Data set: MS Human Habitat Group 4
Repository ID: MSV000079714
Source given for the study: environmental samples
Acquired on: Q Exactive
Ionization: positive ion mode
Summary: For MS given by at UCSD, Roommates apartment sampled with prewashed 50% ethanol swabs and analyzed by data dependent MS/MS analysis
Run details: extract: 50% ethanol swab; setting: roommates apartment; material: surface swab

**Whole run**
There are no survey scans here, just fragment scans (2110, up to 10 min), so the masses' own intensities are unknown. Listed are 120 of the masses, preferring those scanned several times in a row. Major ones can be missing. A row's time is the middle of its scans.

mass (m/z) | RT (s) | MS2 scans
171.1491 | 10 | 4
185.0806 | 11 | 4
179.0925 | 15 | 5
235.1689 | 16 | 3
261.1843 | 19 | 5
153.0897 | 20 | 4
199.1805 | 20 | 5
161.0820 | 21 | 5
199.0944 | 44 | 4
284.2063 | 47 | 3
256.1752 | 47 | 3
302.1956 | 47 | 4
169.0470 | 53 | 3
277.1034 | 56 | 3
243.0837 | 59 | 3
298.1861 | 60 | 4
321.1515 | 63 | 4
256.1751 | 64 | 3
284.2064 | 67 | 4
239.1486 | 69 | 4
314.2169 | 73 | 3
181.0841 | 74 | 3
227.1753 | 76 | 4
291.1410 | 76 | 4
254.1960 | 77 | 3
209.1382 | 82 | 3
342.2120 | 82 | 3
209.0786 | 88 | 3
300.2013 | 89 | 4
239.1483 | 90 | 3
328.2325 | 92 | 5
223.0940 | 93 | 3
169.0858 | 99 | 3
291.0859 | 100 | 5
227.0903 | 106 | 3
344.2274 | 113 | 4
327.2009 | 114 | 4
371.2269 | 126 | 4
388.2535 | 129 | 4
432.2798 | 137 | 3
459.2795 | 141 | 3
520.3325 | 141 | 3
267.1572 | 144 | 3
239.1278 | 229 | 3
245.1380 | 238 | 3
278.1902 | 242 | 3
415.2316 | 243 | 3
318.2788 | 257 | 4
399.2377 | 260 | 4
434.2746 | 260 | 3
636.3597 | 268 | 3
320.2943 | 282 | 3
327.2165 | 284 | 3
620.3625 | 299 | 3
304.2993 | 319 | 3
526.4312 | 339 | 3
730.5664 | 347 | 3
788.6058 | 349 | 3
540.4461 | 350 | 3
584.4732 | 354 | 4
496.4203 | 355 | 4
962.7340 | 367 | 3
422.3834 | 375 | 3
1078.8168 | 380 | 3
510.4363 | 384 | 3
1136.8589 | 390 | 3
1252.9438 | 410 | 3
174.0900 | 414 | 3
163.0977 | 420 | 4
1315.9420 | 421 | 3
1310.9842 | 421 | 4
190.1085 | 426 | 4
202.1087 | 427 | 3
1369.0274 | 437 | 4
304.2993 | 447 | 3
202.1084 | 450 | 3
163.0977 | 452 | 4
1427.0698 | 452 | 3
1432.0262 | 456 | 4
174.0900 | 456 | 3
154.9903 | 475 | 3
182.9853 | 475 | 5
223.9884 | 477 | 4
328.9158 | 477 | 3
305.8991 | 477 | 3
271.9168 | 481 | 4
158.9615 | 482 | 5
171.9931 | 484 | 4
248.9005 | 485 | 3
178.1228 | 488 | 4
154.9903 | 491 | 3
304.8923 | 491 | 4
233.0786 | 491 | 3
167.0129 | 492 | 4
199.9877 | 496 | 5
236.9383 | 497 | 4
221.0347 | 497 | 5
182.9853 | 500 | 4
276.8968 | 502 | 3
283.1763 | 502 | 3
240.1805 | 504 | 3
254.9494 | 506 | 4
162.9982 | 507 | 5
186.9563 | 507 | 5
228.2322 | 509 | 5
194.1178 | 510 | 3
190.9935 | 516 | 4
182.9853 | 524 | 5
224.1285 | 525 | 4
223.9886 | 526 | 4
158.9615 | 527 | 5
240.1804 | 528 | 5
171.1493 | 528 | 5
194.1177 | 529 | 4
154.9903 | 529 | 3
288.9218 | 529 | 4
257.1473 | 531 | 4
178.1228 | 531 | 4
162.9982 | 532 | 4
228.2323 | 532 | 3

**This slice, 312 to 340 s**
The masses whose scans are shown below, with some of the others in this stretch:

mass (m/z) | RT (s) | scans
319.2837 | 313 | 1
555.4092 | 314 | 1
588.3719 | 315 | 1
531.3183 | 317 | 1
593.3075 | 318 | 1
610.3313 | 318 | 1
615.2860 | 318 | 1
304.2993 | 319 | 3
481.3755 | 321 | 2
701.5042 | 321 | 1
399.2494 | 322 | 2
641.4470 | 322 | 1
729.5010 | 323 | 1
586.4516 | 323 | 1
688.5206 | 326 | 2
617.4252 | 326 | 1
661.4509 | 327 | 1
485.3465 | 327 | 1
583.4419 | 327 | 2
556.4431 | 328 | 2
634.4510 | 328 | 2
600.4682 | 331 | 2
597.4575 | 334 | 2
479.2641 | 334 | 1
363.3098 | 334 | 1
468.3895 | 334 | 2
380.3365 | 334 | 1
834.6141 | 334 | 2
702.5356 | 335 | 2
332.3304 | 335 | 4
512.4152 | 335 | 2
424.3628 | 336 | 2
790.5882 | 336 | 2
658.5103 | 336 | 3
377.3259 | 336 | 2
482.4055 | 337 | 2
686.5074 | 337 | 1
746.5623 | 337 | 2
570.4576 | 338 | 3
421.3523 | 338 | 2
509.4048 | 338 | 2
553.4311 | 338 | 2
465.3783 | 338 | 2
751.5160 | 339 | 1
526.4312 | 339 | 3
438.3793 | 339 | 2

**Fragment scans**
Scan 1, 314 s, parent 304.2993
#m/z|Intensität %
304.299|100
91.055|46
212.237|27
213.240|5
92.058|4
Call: Benzododecinium, CCCCCCCCCCCC[N+](C)(C)Cc1ccccc1 or a close isomer (C21H38N, [M]+). Estimated probability 0.97. Class: Benzene and substituted derivatives.
Peaks: 304.299 = C21H38N+ (precursor); 212.237 = C14H30N+ (loss of C7H8); 91.055 = C7H7+

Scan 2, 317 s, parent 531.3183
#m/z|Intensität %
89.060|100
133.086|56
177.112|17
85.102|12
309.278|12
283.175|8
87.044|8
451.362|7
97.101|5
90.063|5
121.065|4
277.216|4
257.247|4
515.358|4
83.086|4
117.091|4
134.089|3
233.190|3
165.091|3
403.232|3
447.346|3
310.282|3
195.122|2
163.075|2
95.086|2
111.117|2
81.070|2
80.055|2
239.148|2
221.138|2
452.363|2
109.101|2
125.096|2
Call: [M+H]+ of C24H50O10S; a weak lead is CCCCCCCCCCCCOCCOCCOCCOCCOCCOCCOS(=O)(=O)O or something close to it. Estimated probability 0.58.
Peaks: 451.362 = C24H51O7+ (loss of SO3); 283.175 = C12H27O7+; 277.216 = C18H29O2+; 257.247 = C16H33O2+; 121.065 = C8H9O+; 97.101 = C7H13+; 89.060 = C4H9O2+; 87.044 = C4H7O2+; 85.102 = C6H13+

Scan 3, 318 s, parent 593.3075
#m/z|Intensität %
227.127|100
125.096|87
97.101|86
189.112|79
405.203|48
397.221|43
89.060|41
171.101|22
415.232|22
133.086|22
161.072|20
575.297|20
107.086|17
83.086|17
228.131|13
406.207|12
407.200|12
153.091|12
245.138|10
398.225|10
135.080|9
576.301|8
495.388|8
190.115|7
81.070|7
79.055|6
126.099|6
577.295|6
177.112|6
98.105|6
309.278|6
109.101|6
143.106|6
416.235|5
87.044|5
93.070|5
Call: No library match. No confident formula. Precursor loses H2O to 575.297. By mass alone: 135.080 C9H11O+, 125.096 C8H13O+, 109.101 C8H13+, 107.086 C8H11+, 97.101 C7H13+, 93.070 C7H9+, 89.060 C4H9O2+, 87.044 C4H7O2+, 83.086 C6H11+, 81.070 C6H9+, 79.055 C6H7+. Possible markers: 89.060 (polyethylene glycol unit).

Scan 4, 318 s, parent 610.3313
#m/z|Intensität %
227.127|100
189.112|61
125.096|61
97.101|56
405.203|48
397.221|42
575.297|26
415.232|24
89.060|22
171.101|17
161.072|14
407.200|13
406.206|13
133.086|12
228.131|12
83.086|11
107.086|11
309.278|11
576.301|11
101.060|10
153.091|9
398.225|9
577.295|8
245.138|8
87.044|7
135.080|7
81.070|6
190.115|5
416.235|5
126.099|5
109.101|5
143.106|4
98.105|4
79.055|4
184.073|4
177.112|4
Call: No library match. No confident formula. Precursor loses H2O + NH3 to 575.297. By mass alone: 135.080 C9H11O+, 125.096 C8H13O+, 107.086 C8H11+, 101.060 C5H9O2+, 97.101 C7H13+, 89.060 C4H9O2+, 87.044 C4H7O2+, 83.086 C6H11+, 81.070 C6H9+. Possible markers: 89.060 (polyethylene glycol unit).

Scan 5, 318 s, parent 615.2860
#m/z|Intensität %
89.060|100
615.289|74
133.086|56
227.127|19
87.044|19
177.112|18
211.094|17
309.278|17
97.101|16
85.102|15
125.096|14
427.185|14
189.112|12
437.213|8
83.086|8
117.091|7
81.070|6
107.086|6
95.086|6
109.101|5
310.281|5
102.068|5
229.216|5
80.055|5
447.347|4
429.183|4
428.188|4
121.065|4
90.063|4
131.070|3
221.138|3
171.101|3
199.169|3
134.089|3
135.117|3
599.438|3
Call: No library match. Tentative formulas, best first: C27H43N4O12+ 0.10. By mass alone: 125.096 C8H13O+, 117.091 C6H13O2+, 109.101 C8H13+, 107.086 C8H11+, 97.101 C7H13+, 95.086 C7H11+, 89.060 C4H9O2+, 87.044 C4H7O2+, 85.102 C6H13+, 83.086 C6H11+, 81.070 C6H9+. Possible markers: 89.060 (polyethylene glycol unit).

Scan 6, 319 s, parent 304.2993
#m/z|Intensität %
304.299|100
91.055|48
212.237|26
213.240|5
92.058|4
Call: Benzododecinium, CCCCCCCCCCCC[N+](C)(C)Cc1ccccc1 or a close isomer (C21H38N, [M]+). Estimated probability 0.97. Class: Benzene and substituted derivatives.
Peaks: 304.299 = C21H38N+ (precursor); 212.237 = C14H30N+ (loss of C7H8); 91.055 = C7H7+

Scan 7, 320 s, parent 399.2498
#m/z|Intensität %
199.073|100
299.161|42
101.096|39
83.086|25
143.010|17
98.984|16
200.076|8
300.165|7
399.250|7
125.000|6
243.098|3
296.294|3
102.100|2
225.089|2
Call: [M+H]+, C18H39O7P, CCCCOCCOP(=O)(OCCOCCCC)OCCOCCCC, Tri(butoxyethyl)phosphate [level 2].
Peaks: 399.250 = C18H40O7P+ (precursor); 299.161 = C12H28O6P+ (loss of C6H12O); 243.098 = C8H20O6P+ (loss of C10H20O); 225.089 = C8H18O5P+ (loss of C10H22O2); 199.073 = C6H16O5P+; 143.010 = C2H8O5P+; 125.000 = C2H6O4P+; 101.096 = C6H13O+; 98.984 = H4O4P+; 83.086 = C6H11+

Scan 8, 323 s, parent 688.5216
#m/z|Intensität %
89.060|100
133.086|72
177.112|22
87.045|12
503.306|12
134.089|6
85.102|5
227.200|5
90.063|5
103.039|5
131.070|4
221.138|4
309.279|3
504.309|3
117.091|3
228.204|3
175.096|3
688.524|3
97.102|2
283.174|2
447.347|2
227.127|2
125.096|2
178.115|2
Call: Ion C34H74NO12+, likely [M+NH4]+ of C34H70O12; structure open. Estimated probability 0.87. Class: Organooxygen compounds.
Structure candidates for C34H70O12 [M+NH4]+, most likely first: CCCCCCCCCCCCOCCOCCOCCOCCOCCOCCOCCOCCOCCOCCOCCO 36%; CCCCCCCCCCC(C)OCCOCCOCCOCCOCCOCCOCCOCCOCCOCCOCCO (in silico) 4%; other 60%
Peaks: 688.524 = C34H74NO12+ (precursor); 503.306 = C22H47O12+ (loss of C12H27N); 227.200 = C14H27O2+; 131.070 = C6H11O3+; 103.039 = C4H7O3+; 89.060 = C4H9O2+; 87.045 = C4H7O2+; 85.102 = C6H13+

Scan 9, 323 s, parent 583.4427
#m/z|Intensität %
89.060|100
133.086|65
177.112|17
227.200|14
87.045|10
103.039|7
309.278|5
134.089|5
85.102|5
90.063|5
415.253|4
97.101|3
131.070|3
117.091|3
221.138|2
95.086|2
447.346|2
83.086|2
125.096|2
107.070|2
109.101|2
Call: Polidocanol, CCCCCCCCCCCCOCCOCCOCCOCCOCCOCCOCCOCCOCCO or a close isomer (C30H62O10, [M+H]+). Estimated probability 0.90. Class: Organooxygen compounds.
Peaks: 415.253 = C18H39O10+ (loss of C12H24); 309.278 = C20H37O2+; 227.200 = C14H27O2+; 103.039 = C4H7O3+; 89.060 = C4H9O2+; 87.045 = C4H7O2+; 85.102 = C6H13+

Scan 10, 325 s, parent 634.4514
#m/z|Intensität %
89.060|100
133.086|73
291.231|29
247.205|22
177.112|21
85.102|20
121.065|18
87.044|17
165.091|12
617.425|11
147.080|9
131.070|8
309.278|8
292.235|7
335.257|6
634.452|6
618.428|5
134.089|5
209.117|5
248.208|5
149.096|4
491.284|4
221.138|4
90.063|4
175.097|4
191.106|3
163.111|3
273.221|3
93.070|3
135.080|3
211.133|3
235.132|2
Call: Putatively Nonoxynol-9 (C33H60O10, [M+NH4]+): C(COCCOCCOCCOCCOCCOCCOCCOCCO)Oc1ccc(CCCCCCCCC)cc1. Class: Phenol ethers.
Peaks: 634.452 = C33H64NO10+ (precursor); 617.425 = C33H61O10+ (loss of NH3); 491.284 = C24H43O10+ (loss of C9H21N); 335.257 = C21H35O3+; 291.231 = C19H31O2+; 273.221 = C19H29O+; 247.205 = C17H27O+; 221.138 = C10H21O5+; 211.133 = C12H19O3+; 209.117 = C12H17O3+; 191.106 = C12H15O2+; 175.097 = C8H15O4+; 165.091 = C10H13O2+; 163.111 = C11H15O+; 149.096 = C10H13O+; 147.080 = C10H11O+; 135.080 = C9H11O+; 131.070 = C6H11O3+; 121.065 = C8H9O+; 93.070 = C7H9+; 89.060 = C4H9O2+; 87.044 = C4H7O2+; 85.102 = C6H13+

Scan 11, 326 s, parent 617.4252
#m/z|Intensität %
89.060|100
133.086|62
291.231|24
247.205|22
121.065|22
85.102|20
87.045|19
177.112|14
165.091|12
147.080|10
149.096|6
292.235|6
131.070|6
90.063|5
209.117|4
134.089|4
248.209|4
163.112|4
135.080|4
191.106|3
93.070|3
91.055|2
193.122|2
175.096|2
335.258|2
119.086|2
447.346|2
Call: Elutes with scan 10, and together they fit one molecule, C33H60O10, as [M+NH4]+ there and [M+H]+ here. Nonoxynol-9, CCCCCCCCCc1ccc(OCCOCCOCCOCCOCCOCCOCCOCCOCCO)cc1 or a close isomer (C33H60O10, [M+H]+). Estimated probability 0.91. Class: Phenol ethers.
Structure candidates for C33H60O10 [M+H]+, most likely first: Nonoxynol-9, CCCCCCCCCc1ccc(OCCOCCOCCOCCOCCOCCOCCOCCOCCO)cc1 38%; CCC(C)CC(C)(CC)c1ccc(OCCOCCOCCOCCOCCOCCOCCOCCOCCO)cc1 13%; CCC(C)CCC(CC)c1ccc(OCCOCCOCCOCCOCCOCCOCCOCCOCCO)cc1 9%; CCCCCCC(C)(C)c1ccc(OCCOCCOCCOCCOCCOCCOCCOCCOCCO)cc1 6%; other 34%
Peaks: 291.231 = C19H31O2+; 247.205 = C17H27O+; 209.117 = C12H17O3+; 165.091 = C10H13O2+; 149.096 = C10H13O+; 147.080 = C10H11O+; 131.070 = C6H11O3+; 121.065 = C8H9O+; 89.060 = C4H9O2+; 87.045 = C4H7O2+; 85.102 = C6H13+

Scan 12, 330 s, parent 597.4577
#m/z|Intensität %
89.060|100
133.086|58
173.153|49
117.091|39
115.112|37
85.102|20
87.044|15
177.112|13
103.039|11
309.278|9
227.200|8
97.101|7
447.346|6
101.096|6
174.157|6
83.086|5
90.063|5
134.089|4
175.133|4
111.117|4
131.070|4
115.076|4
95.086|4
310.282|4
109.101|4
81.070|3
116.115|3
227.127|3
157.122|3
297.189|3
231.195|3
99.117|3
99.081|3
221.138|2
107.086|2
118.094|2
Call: Composition C31H65O10+; not identified further. Another ion of the same compound would help confirm this. Estimated probability 0.90.
Peaks: 309.278 = C20H37O2+; 227.200 = C14H27O2+; 175.133 = C9H19O3+; 173.153 = C10H21O2+; 131.070 = C6H11O3+; 117.091 = C6H13O2+; 115.112 = C7H15O+; 111.117 = C8H15+; 103.039 = C4H7O3+; 101.096 = C6H13O+; 97.101 = C7H13+; 89.060 = C4H9O2+; 87.044 = C4H7O2+; 85.102 = C6H13+; 83.086 = C6H11+

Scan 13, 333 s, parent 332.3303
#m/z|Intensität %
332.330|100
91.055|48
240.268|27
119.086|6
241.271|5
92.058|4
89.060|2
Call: Composition C23H42N+; not identified further. Estimated probability 1.00. Class: Benzene and substituted derivatives.
Peaks: 332.330 = C23H42N+ (precursor); 240.268 = C16H34N+ (loss of C7H8); 119.086 = C9H11+; 91.055 = C7H7+

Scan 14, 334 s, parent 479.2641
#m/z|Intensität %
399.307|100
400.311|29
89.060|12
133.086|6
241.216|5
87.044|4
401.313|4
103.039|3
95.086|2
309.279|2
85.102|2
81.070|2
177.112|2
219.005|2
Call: Ion C21H44NaO8S+, likely [M+Na]+ of C21H44O8S; structure open. Another ion of the same compound would help confirm this. Estimated probability 0.77.
Peaks: 399.307 = C21H44NaO5+ (loss of SO3); 241.216 = C15H29O2+; 89.060 = C4H9O2+; 87.044 = C4H7O2+

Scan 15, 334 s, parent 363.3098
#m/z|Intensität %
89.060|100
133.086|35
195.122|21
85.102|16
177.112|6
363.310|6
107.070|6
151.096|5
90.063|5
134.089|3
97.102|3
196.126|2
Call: Composition C20H43O5+; not identified further. Estimated probability 1.00. Class: Organooxygen compounds.
Peaks: 363.310 = C20H43O5+ (precursor); 195.122 = C8H19O5+ (loss of C12H24); 151.096 = C6H15O4+; 107.070 = C4H11O3+; 85.102 = C6H13+

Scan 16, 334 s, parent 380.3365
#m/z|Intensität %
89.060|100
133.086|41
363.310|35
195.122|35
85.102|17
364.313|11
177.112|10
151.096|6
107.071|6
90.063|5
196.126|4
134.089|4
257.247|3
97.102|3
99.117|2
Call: [M+NH4]+ of C20H42O5; probably 3,6,9,12-Tetraoxatetracosan-1-ol, CCCCCCCCCCCCOCCOCCOCCOCCO or a near isomer. Estimated probability 0.82. Class: Organooxygen compounds.
Peaks: 363.310 = C20H43O5+ (loss of NH3); 195.122 = C8H19O5+ (loss of C12H27N); 151.096 = C6H15O4+; 107.071 = C4H11O3+; 85.102 = C6H13+

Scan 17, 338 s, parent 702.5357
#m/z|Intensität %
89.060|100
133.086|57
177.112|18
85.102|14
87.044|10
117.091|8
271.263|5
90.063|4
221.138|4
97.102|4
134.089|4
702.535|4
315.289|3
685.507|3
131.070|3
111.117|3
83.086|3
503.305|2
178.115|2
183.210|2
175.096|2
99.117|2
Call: Ion C35H76NO12+, likely [M+NH4]+ of C35H72O12; structure open. Estimated probability 0.92. Class: Organooxygen compounds.
Peaks: 702.535 = C35H76NO12+ (precursor); 271.263 = C17H35O2+; 221.138 = C10H21O5+; 117.091 = C6H13O2+; 97.102 = C7H13+; 89.060 = C4H9O2+; 87.044 = C4H7O2+; 85.102 = C6H13+

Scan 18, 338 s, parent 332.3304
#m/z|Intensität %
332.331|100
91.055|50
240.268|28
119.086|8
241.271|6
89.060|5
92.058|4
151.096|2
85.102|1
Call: Benzyl-dimethyl-tetradecylammonium, CCCCCCCCCCCCCC[N+](C)(C)Cc1ccccc1 or a close isomer (C23H42N, [M]+). Estimated probability 0.94. Class: Benzene and substituted derivatives.
Peaks: 332.331 = C23H42N+ (precursor); 240.268 = C16H34N+ (loss of C7H8); 119.086 = C9H11+; 91.055 = C7H7+

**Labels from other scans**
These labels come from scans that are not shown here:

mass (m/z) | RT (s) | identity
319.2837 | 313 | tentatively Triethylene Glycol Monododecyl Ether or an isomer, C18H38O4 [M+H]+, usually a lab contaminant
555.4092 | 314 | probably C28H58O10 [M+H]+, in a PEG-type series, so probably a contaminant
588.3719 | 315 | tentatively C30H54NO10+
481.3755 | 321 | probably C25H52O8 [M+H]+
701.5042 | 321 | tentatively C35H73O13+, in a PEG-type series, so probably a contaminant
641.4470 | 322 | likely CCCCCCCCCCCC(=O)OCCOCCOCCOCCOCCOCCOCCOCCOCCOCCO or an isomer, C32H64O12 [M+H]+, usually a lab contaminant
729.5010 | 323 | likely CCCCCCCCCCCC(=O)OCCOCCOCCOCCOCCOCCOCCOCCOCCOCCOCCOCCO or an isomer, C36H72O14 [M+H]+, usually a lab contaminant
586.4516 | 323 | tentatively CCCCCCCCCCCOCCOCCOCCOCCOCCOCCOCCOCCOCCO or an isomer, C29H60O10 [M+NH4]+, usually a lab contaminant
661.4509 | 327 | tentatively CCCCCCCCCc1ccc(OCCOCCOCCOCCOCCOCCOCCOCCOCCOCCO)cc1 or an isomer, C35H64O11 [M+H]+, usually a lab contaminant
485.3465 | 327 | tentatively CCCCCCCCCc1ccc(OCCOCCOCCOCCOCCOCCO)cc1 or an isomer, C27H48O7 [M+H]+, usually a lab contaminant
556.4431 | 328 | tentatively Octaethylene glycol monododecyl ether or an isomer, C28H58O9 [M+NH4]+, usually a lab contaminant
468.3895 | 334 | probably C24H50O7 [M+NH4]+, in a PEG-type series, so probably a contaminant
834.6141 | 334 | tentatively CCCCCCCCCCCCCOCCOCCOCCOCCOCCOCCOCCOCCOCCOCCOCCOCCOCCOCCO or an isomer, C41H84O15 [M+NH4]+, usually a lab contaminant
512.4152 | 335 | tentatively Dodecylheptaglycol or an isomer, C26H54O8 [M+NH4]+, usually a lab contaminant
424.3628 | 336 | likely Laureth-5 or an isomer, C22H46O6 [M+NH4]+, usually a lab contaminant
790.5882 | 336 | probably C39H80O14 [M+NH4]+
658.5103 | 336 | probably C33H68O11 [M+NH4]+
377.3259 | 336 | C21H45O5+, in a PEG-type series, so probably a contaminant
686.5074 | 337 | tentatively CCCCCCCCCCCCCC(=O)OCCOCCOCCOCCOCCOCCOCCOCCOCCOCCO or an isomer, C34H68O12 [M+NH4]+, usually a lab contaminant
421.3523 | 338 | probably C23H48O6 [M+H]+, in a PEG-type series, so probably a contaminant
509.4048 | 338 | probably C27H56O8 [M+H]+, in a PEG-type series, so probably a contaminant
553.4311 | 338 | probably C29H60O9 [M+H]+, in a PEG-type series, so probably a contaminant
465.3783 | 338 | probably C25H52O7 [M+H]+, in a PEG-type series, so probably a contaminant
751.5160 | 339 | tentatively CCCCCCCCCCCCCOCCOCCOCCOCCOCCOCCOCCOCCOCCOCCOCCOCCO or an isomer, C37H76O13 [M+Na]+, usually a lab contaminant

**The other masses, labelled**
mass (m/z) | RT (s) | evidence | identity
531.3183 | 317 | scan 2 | tentatively CCCCCCCCCCCCOCCOCCOCCOCCOCCOCCOS(=O)(=O)O or an isomer, C24H50O10S [M+H]+, usually a lab contaminant
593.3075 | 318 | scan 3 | no label
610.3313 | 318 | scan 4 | no label
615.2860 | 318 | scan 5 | no label
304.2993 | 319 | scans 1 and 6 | Benzododecinium or an isomer, C21H38N [M]+, usually a lab contaminant
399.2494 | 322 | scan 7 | putatively Tri(butoxyethyl)phosphate, C18H39O7P [M+H]+, usually a lab contaminant
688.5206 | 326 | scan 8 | probably C34H70O12 [M+NH4]+, in a PEG-type series, so probably a contaminant
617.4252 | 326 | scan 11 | Nonoxynol-9 or an isomer, C33H60O10 [M+H]+, usually a lab contaminant
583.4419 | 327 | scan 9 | Polidocanol or an isomer, C30H62O10 [M+H]+, usually a lab contaminant
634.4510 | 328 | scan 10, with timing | probably [M+NH4]+ of the molecule that gives 617.4252 (Nonoxynol-9 or an isomer), usually a lab contaminant
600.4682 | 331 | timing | probably [M+NH4]+ of the molecule that gives 583.4419 (Polidocanol or an isomer), usually a lab contaminant
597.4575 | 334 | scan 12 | probably C31H65O10+
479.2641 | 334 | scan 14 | probably C21H44O8S [M+Na]+
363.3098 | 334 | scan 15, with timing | probably [M+H]+ of the molecule that gives 380.3365 (likely 3,6,9,12-Tetraoxatetracosan-1-ol or an isomer), usually a lab contaminant
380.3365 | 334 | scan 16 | likely 3,6,9,12-Tetraoxatetracosan-1-ol or an isomer, C20H42O5 [M+NH4]+, usually a lab contaminant
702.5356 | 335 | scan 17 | probably C35H72O12 [M+NH4]+
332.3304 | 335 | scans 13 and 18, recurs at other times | Benzyl-dimethyl-tetradecylammonium or an isomer, C23H42N [M]+, usually a lab contaminant (perhaps background, or a peak's tail)
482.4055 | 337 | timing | probably [M+NH4]+ of the molecule that gives 465.3783 (C25H52O7), in a PEG-type series, so probably a contaminant
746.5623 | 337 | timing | probably [M+NH4]+ of the molecule that gives 751.5160 (C37H76O13), usually a lab contaminant
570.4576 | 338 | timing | probably [M+NH4]+ of the molecule that gives 553.4311 (C29H60O9), in a PEG-type series, so probably a contaminant
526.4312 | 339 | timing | probably [M+NH4]+ of the molecule that gives 509.4048 (C27H56O8), in a PEG-type series, so probably a contaminant
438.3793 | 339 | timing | probably [M+NH4]+ of the molecule that gives 421.3523 (C23H48O6), in a PEG-type series, so probably a contaminant

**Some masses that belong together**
- At 326 s, 2 masses probably come from one molecule, Nonoxynol-9 or an isomer (C33H60O10), usually a lab contaminant: 617.4252 [M+H]+ and 634.4510 [M+NH4]+.
- At 327 s, 2 masses probably come from one molecule, Polidocanol or an isomer (C30H62O10), usually a lab contaminant: 583.4419 [M+H]+ and 600.4682 [M+NH4]+.
- At 334 s, 2 masses probably come from one molecule, likely 3,6,9,12-Tetraoxatetracosan-1-ol or an isomer (C20H42O5), usually a lab contaminant: 380.3365 [M+NH4]+ and 363.3098 [M+H]+.
- At 338 s, 2 masses probably come from one molecule, C23H48O6, in a PEG-type series, so probably a contaminant: 421.3523 [M+H]+ and 438.3793 [M+NH4]+.
- At 338 s, 2 masses probably come from one molecule, C27H56O8, in a PEG-type series, so probably a contaminant: 509.4048 [M+H]+ and 526.4312 [M+NH4]+.
- At 338 s, 2 masses probably come from one molecule, C29H60O9, in a PEG-type series, so probably a contaminant: 553.4311 [M+H]+ and 570.4576 [M+NH4]+.
- At 338 s, 2 masses probably come from one molecule, C25H52O7, in a PEG-type series, so probably a contaminant: 465.3783 [M+H]+ and 482.4055 [M+NH4]+.
- At 339 s, 2 masses probably come from one molecule, tentatively CCCCCCCCCCCCCOCCOCCOCCOCCOCCOCCOCCOCCOCCOCCOCCOCCO or an isomer (C37H76O13), usually a lab contaminant: 751.5160 [M+Na]+ and 746.5623 [M+NH4]+.